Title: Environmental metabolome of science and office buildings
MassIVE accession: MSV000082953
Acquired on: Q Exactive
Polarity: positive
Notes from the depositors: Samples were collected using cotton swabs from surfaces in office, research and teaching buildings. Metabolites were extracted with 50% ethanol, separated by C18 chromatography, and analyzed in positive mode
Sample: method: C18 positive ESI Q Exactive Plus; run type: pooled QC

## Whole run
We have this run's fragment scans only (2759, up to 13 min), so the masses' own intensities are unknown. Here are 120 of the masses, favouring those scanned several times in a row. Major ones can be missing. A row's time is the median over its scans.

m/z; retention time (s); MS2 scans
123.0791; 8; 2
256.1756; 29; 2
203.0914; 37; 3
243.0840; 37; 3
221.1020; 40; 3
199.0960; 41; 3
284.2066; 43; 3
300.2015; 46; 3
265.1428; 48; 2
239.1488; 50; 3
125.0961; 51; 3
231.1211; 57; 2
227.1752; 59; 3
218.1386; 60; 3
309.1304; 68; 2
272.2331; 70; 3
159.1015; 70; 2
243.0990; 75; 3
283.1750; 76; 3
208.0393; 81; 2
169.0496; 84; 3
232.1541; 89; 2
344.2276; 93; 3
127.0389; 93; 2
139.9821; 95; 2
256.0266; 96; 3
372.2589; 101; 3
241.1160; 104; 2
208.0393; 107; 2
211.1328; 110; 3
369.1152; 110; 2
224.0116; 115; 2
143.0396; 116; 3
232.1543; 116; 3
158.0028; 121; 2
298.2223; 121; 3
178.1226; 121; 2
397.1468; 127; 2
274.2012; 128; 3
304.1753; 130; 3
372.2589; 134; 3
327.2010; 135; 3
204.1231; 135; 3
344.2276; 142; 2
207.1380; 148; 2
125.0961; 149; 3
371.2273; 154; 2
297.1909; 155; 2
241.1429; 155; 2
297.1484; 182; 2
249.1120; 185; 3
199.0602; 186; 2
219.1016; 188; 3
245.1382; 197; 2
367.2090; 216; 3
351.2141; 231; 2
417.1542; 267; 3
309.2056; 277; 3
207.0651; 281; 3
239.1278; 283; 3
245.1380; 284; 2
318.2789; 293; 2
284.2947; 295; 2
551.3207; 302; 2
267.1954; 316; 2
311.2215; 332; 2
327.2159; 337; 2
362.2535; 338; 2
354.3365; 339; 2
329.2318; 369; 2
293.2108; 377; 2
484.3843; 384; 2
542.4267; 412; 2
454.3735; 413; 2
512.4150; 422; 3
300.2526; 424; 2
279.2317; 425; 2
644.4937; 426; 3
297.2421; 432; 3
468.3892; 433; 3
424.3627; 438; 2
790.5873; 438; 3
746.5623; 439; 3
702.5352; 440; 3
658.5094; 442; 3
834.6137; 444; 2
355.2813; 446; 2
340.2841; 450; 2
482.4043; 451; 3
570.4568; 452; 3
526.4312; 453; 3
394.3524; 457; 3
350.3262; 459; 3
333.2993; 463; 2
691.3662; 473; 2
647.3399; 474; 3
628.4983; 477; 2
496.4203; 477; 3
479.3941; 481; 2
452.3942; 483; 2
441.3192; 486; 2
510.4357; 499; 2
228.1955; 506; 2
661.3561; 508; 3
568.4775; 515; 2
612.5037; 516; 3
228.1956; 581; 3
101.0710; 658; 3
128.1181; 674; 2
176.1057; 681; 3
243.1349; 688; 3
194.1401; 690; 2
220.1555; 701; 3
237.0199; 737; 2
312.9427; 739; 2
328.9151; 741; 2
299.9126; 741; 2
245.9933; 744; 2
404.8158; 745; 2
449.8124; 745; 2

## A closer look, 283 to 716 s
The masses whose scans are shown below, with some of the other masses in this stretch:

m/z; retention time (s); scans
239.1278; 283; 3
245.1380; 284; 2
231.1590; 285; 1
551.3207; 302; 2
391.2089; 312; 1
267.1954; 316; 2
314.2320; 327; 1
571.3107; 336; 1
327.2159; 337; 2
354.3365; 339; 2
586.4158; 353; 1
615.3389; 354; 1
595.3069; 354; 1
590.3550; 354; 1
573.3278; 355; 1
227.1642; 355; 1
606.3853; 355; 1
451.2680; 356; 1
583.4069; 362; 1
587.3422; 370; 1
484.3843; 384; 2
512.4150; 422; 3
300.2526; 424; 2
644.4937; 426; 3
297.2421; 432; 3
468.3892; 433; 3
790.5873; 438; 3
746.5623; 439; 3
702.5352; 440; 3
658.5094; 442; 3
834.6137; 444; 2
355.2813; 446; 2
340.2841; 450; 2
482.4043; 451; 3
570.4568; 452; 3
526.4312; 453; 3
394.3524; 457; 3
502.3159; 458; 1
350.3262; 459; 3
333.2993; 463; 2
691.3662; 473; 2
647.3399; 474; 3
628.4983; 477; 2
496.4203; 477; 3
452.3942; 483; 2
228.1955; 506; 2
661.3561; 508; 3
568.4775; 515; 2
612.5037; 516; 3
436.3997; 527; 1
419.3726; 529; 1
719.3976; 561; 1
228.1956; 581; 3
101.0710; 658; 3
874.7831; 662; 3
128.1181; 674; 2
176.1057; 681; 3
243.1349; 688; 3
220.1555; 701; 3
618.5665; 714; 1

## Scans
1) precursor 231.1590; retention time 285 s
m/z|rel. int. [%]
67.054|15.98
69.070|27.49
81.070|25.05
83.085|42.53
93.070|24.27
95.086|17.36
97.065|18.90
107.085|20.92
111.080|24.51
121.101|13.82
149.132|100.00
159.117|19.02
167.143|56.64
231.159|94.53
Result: Neutral formula C12H22O4 ([M+H]+); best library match Dodecanedioic acid, SMILES O=C(O)CCCCCCCCCCC(=O)O. Chain isomers are possible. (Lipids and lipid-like molecules > Fatty Acyls).
Peak assignments:
- 231.159 C12H23O4+ precursor
- 167.143 C11H19O+ loss of CH2O2 + H2O
- 159.117 C12H15+
- 149.132 C11H17+
- 121.101 C9H13+
- 111.080 C7H11O+
- 107.085 C8H11+
- 97.065 C6H9O+
- 95.086 C7H11+
- 93.070 C7H9+
- 83.085 C6H11+
- 81.070 C6H9+
- 69.070 C5H9+
- 67.054 C5H7+

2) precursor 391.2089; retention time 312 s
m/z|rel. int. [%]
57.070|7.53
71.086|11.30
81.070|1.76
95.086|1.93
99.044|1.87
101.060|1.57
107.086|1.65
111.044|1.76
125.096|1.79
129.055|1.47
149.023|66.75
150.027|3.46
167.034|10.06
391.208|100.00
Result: C20H32NaO6+; most likely C20H32O6 as [M+Na]+. No structure assigned.
Peak assignments:
- 391.208 C20H32NaO6+ precursor
- 167.034 C8H7O4+
- 149.023 C8H5O3+
- 71.086 C5H11+
- 57.070 C4H9+

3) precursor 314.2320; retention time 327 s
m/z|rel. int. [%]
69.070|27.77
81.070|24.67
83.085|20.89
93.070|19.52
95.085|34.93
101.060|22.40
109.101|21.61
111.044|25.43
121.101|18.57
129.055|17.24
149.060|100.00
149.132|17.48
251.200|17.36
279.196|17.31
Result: Ion formula probably C17H32NO4+.
Peak assignments:
- 279.196 C17H27O3+ loss of H2O + NH3
- 251.200 C16H27O2+ loss of CH5NO2
- 149.132 C11H17+
- 149.060 C9H9O2+
- 129.055 C6H9O3+
- 121.101 C9H13+
- 111.044 C6H7O2+
- 109.101 C8H13+
- 101.060 C5H9O2+
- 95.085 C7H11+
- 93.070 C7H9+
- 83.085 C6H11+
- 81.070 C6H9+
- 69.070 C5H9+

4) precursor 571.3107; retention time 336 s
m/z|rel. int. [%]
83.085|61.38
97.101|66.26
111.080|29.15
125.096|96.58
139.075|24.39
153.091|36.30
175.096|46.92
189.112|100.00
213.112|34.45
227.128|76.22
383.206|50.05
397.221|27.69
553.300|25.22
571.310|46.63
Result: Ion formula probably C29H47O11+.
Peak assignments:
- 571.310 C29H47O11+ precursor
- 553.300 C29H45O10+ loss of H2O
- 397.221 C21H33O7+
- 383.206 C20H31O7+
- 227.128 C12H19O4+
- 213.112 C11H17O4+
- 189.112 C9H17O4+
- 175.096 C8H15O4+
- 153.091 C9H13O2+
- 139.075 C8H11O2+
- 125.096 C8H13O+
- 111.080 C7H11O+
- 97.101 C7H13+
- 83.085 C6H11+

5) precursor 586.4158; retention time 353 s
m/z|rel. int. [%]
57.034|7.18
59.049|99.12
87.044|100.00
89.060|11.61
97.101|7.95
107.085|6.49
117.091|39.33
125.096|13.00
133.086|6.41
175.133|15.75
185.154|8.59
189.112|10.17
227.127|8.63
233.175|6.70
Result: Ion formula probably C28H60NO11+.
Peak assignments:
- 233.175 C12H25O4+
- 227.127 C12H19O4+
- 189.112 C9H17O4+
- 185.154 C11H21O2+
- 175.133 C9H19O3+
- 133.086 C6H13O3+
- 125.096 C8H13O+
- 117.091 C6H13O2+
- 107.085 C8H11+
- 97.101 C7H13+
- 89.060 C4H9O2+
- 87.044 C4H7O2+
- 59.049 C3H7O+
- 57.034 C3H5O+

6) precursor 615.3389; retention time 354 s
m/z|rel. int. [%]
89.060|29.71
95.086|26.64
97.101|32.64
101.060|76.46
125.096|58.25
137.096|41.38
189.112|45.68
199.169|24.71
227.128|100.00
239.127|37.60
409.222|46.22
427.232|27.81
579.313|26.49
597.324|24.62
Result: C31H51O12+; most likely C31H50O12 as [M+H]+. No structure assigned.
Peak assignments:
- 427.232 C22H35O8+
- 409.222 C22H33O7+
- 239.127 C13H19O4+
- 227.128 C12H19O4+
- 199.169 C12H23O2+
- 189.112 C9H17O4+
- 137.096 C9H13O+
- 125.096 C8H13O+
- 101.060 C5H9O2+
- 97.101 C7H13+
- 95.086 C7H11+
- 89.060 C4H9O2+

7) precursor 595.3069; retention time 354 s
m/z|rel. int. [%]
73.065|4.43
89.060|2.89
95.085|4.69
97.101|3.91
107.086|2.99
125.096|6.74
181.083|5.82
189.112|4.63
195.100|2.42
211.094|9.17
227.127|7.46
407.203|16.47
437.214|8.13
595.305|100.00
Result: Ion formula probably C29H48NaO11+. This ion alone may not settle the call.
Peak assignments:
- 595.305 C29H48NaO11+ precursor
- 437.214 C21H34NaO8+
- 407.203 C20H32NaO7+
- 227.127 C12H19O4+
- 211.094 C9H16NaO4+
- 195.100 C9H16NaO3+
- 189.112 C9H17O4+
- 181.083 C8H14NaO3+
- 125.096 C8H13O+
- 107.086 C8H11+
- 97.101 C7H13+
- 95.085 C7H11+
- 89.060 C4H9O2+
- 73.065 C4H9O+

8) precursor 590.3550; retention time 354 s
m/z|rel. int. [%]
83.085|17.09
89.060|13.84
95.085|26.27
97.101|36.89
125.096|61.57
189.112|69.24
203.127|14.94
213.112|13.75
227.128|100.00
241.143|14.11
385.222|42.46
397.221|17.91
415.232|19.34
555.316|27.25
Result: Ion formula probably C29H52NO11+.
Peak assignments:
- 555.316 C29H47O10+ loss of H2O + NH3
- 415.232 C21H35O8+
- 397.221 C21H33O7+
- 385.222 C20H33O7+
- 241.143 C13H21O4+
- 227.128 C12H19O4+
- 213.112 C11H17O4+
- 203.127 C10H19O4+
- 189.112 C9H17O4+
- 125.096 C8H13O+
- 97.101 C7H13+
- 95.085 C7H11+
- 89.060 C4H9O2+
- 83.085 C6H11+

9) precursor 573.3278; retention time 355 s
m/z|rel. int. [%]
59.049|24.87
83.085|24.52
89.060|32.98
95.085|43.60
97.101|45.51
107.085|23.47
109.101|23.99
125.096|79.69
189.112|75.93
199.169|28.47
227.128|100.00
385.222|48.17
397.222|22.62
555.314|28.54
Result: Tentative formulas, best first: C30H45N4O7+, score 0.51; C29H49O11+, score 0.47. The first would be C30H44N4O7 as [M+H]+. Under C30H45N4O7+: fragments: 397.222 C21H33O7+, 227.128 C12H19O4+, 199.169 C12H23O2+, 189.112 C9H17O4+, 125.096 C8H13O+, 109.101 C8H13+, 107.085 C8H11+, 97.101 C7H13+, 95.085 C7H11+, 83.085 C6H11+, 59.049 C3H7O+. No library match.

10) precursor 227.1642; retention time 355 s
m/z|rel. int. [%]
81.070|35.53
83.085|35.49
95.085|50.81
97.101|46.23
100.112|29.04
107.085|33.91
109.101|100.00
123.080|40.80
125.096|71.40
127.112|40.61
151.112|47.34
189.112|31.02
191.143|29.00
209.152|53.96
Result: C13H23O3+; most likely C13H22O3 as [M+H]+. No structure assigned.
Peak assignments:
- 191.143 C13H19O+ loss of 2 H2O
- 151.112 C10H15O+ loss of C3H8O2
- 127.112 C8H15O+
- 125.096 C8H13O+
- 123.080 C8H11O+
- 109.101 C8H13+
- 107.085 C8H11+
- 97.101 C7H13+
- 95.085 C7H11+
- 83.085 C6H11+
- 81.070 C6H9+

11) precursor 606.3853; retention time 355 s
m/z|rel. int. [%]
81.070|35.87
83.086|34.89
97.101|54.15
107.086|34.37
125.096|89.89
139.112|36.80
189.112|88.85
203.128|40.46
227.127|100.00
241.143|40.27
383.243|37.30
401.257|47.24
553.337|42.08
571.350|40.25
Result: Ion formula probably C30H56NO11+.
Peak assignments:
- 553.337 C30H49O9+ loss of 2 H2O + NH3
- 383.243 C21H35O6+
- 241.143 C13H21O4+
- 227.127 C12H19O4+
- 203.128 C10H19O4+
- 189.112 C9H17O4+
- 139.112 C9H15O+
- 125.096 C8H13O+
- 107.086 C8H11+
- 97.101 C7H13+
- 83.086 C6H11+
- 81.070 C6H9+

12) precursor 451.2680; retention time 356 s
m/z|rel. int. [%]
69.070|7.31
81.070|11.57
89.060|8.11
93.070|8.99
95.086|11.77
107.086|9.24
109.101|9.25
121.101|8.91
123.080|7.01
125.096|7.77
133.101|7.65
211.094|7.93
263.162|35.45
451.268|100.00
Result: C23H40NaO7+; most likely C23H40O7 as [M+Na]+. No structure assigned.
Peak assignments:
- 451.268 C23H40NaO7+ precursor
- 263.162 C14H24NaO3+
- 211.094 C9H16NaO4+
- 133.101 C10H13+
- 125.096 C8H13O+
- 123.080 C8H11O+
- 121.101 C9H13+
- 109.101 C8H13+
- 107.086 C8H11+
- 95.086 C7H11+
- 93.070 C7H9+
- 89.060 C4H9O2+
- 81.070 C6H9+
- 69.070 C5H9+

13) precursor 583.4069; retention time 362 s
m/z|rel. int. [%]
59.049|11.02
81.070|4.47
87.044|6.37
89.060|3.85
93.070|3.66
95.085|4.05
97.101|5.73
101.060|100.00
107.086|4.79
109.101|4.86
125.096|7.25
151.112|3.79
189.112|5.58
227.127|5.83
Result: Ion formula probably C29H59O11+. This ion alone may not settle the call.
Peak assignments:
- 227.127 C12H19O4+
- 189.112 C9H17O4+
- 125.096 C8H13O+
- 109.101 C8H13+
- 107.086 C8H11+
- 101.060 C5H9O2+
- 97.101 C7H13+
- 95.085 C7H11+
- 87.044 C4H7O2+
- 81.070 C6H9+
- 59.049 C3H7O+

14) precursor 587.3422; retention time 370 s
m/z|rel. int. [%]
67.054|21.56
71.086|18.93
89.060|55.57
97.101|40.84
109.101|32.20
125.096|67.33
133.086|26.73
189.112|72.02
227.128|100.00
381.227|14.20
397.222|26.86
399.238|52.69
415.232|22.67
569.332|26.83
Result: Ion formula probably C30H51O11+. This ion alone may not settle the call.
Peak assignments:
- 569.332 C30H49O10+ loss of H2O
- 415.232 C21H35O8+
- 399.238 C21H35O7+
- 397.222 C21H33O7+
- 381.227 C21H33O6+
- 227.128 C12H19O4+
- 189.112 C9H17O4+
- 133.086 C6H13O3+
- 125.096 C8H13O+
- 109.101 C8H13+
- 97.101 C7H13+
- 89.060 C4H9O2+
- 71.086 C5H11+
- 67.054 C5H7+

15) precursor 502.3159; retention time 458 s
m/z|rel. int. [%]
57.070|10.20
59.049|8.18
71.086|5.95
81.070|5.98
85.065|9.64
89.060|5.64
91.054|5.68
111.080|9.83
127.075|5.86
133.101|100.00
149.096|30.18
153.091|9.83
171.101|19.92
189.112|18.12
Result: The ion is C29H44NO6+. Likely class: Benzene and substituted derivatives.
Peak assignments:
- 189.112 C9H17O4+
- 171.101 C9H15O3+
- 153.091 C9H13O2+
- 149.096 C10H13O+
- 133.101 C10H13+
- 127.075 C7H11O2+
- 111.080 C7H11O+
- 91.054 C7H7+
- 85.065 C5H9O+
- 81.070 C6H9+
- 71.086 C5H11+
- 59.049 C3H7O+
- 57.070 C4H9+

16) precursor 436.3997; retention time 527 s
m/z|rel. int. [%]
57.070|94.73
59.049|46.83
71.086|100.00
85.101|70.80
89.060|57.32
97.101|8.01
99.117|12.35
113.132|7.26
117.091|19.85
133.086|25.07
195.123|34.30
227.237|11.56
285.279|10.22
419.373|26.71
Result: [M+NH4]+ of C24H50O5; a weak lead is CCCCCCCCCCCCOCC(C)OCC(C)OCC(C)OCC(C)O or something close to it. Likely class: Organooxygen compounds.
Peak assignments:
- 419.373 C24H51O5+ loss of NH3
- 227.237 C15H31O+
- 195.123 C8H19O5+
- 117.091 C6H13O2+
- 113.132 C8H17+
- 99.117 C7H15+
- 97.101 C7H13+
- 85.101 C6H13+
- 71.086 C5H11+
- 59.049 C3H7O+
- 57.070 C4H9+

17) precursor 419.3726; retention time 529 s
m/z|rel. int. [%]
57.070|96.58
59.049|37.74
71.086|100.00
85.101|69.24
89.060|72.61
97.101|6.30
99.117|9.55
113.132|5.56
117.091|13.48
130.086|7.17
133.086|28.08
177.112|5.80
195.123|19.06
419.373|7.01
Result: Appears at about the same time as scan 16, and the two masses fit one molecule, C24H50O5, as [M+NH4]+ there and [M+H]+ here. So this ion is probably C24H51O5+.
Peak assignments:
- 419.373 C24H51O5+ precursor
- 195.123 C8H19O5+
- 117.091 C6H13O2+
- 113.132 C8H17+
- 99.117 C7H15+
- 97.101 C7H13+
- 85.101 C6H13+
- 71.086 C5H11+
- 57.070 C4H9+

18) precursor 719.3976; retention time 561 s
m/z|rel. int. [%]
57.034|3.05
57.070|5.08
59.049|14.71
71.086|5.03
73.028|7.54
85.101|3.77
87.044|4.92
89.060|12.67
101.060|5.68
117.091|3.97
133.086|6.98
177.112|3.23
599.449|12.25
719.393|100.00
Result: By mass alone: 133.086 C6H13O3+, 117.091 C6H13O2+, 101.060 C5H9O2+, 89.060 C4H9O2+, 87.044 C4H7O2+, 85.101 C6H13+, 73.028 C3H5O2+, 71.086 C5H11+, 59.049 C3H7O+, 57.070 C4H9+, 57.034 C3H5O+. Formula: undetermined. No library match.

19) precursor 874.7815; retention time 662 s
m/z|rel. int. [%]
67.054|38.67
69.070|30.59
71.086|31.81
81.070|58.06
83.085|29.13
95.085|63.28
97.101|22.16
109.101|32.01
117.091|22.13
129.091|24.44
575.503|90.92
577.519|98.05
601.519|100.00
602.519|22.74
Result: Lipid: TG 52:3 (C55H100O6, [M+NH4]+). Sum composition; the individual chains are not resolved.
Peak assignments:
- 601.519 C39H69O4+
- 577.519 C37H69O4+
- 575.503 C37H67O4+
- 129.091 C7H13O2+
- 117.091 C6H13O2+
- 109.101 C8H13+
- 97.101 C7H13+
- 95.085 C7H11+
- 83.085 C6H11+
- 81.070 C6H9+
- 71.086 C5H11+
- 69.070 C5H9+
- 67.054 C5H7+

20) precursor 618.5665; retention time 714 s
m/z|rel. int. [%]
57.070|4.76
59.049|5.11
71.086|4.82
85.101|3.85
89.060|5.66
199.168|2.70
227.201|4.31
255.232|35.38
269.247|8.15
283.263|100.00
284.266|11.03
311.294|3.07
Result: C36H76NO6+; most likely C36H72O6 as [M+NH4]+. No structure assigned. Likely class: Fatty Acyls.
Peak assignments:
- 283.263 C18H35O2+
- 269.247 C17H33O2+
- 255.232 C16H31O2+
- 227.201 C14H27O2+
- 71.086 C5H11+
- 59.049 C3H7O+
- 57.070 C4H9+
Possible structures for C36H72O6 [M+NH4]+ (probability):
- 2-[2-[2-(2-dodecoxyethoxy)ethoxy]ethoxy]ethyl hexadecanoate, CCCCCCCCCCCCCCCC(=O)OCCOCCOCCOCCOCCCCCCCCCCCC: 26%
- CCCCCCCCCCCCCCCCCCCCCCCCCCCC(=O)OCCOCCOCCOCCO (in silico): 9%
- not listed: 65%

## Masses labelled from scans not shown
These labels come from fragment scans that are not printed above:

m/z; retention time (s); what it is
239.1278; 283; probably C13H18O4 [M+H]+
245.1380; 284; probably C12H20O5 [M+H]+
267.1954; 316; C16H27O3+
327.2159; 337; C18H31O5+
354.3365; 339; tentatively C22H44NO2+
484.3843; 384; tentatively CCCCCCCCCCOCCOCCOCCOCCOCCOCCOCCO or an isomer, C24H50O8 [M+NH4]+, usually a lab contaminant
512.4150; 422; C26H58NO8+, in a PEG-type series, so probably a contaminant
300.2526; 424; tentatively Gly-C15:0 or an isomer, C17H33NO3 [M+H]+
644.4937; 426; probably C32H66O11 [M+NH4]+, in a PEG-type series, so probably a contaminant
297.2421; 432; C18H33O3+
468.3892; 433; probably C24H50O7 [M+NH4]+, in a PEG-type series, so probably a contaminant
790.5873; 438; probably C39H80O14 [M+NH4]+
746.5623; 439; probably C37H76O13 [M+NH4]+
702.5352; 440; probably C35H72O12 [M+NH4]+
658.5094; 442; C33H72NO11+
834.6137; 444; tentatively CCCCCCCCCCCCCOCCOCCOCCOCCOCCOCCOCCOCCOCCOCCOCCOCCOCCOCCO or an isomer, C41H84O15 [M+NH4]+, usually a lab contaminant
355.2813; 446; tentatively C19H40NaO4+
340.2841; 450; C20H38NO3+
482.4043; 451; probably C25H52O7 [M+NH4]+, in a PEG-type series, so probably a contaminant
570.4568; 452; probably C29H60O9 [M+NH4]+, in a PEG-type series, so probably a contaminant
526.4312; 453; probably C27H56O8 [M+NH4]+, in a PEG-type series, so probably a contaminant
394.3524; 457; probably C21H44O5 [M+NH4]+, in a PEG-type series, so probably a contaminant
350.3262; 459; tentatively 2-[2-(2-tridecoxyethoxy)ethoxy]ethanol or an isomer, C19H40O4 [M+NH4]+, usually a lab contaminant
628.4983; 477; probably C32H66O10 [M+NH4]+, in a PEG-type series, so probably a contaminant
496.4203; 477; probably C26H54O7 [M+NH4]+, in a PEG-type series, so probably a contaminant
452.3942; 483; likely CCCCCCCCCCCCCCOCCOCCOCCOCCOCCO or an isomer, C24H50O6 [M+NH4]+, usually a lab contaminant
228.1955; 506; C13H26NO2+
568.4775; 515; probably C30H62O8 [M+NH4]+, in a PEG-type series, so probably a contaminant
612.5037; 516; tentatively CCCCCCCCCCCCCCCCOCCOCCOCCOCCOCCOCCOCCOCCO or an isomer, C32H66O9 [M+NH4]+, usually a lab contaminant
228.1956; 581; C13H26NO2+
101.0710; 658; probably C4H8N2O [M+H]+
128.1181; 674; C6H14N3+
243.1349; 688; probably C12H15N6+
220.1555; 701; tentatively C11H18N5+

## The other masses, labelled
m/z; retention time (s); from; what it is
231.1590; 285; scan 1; putatively Dodecanedioic acid or an isomer, C12H22O4 [M+H]+
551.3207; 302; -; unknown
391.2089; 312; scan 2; probably C20H32O6 [M+Na]+
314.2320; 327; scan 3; tentatively C17H32NO4+
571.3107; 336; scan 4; tentatively C29H47O11+
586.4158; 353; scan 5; tentatively C28H60NO11+
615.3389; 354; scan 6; probably C31H50O12 [M+H]+
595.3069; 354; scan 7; tentatively C29H48NaO11+
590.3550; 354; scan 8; tentatively C29H52NO11+
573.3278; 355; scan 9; unknown
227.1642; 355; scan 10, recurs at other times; probably C13H22O3 [M+H]+ (perhaps background, or a peak's tail)
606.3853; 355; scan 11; tentatively C30H56NO11+
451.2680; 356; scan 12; probably C23H40O7 [M+Na]+
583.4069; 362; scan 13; tentatively C29H59O11+
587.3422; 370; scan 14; tentatively C30H51O11+
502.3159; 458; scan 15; C29H44NO6+
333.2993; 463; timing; probably [M+H]+ of the molecule that gives 350.3262 (tentatively 2-[2-(2-tridecoxyethoxy)ethoxy]ethanol or an isomer), usually a lab contaminant
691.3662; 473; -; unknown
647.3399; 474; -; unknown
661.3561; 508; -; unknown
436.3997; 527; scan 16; tentatively CCCCCCCCCCCCOCC(C)OCC(C)OCC(C)OCC(C)O or an isomer, C24H50O5 [M+NH4]+, usually a lab contaminant
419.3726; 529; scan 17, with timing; probably [M+H]+ of the molecule that gives 436.3997 (tentatively CCCCCCCCCCCCOCC(C)OCC(C)OCC(C)OCC(C)O or an isomer), usually a lab contaminant
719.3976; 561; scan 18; unknown
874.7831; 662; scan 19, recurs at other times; TG 52:3, C55H100O6 [M+NH4]+ (perhaps background, or a peak's tail)
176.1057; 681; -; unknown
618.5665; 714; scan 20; probably C36H72O6 [M+NH4]+

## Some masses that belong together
- At 459 s, 2 masses probably come from one molecule, tentatively 2-[2-(2-tridecoxyethoxy)ethoxy]ethanol or an isomer (C19H40O4), usually a lab contaminant: 350.3262 [M+NH4]+ and 333.2993 [M+H]+.
- At 527 s, 2 masses probably come from one molecule, tentatively CCCCCCCCCCCCOCC(C)OCC(C)OCC(C)OCC(C)O or an isomer (C24H50O5), usually a lab contaminant: 436.3997 [M+NH4]+ and 419.3726 [M+H]+.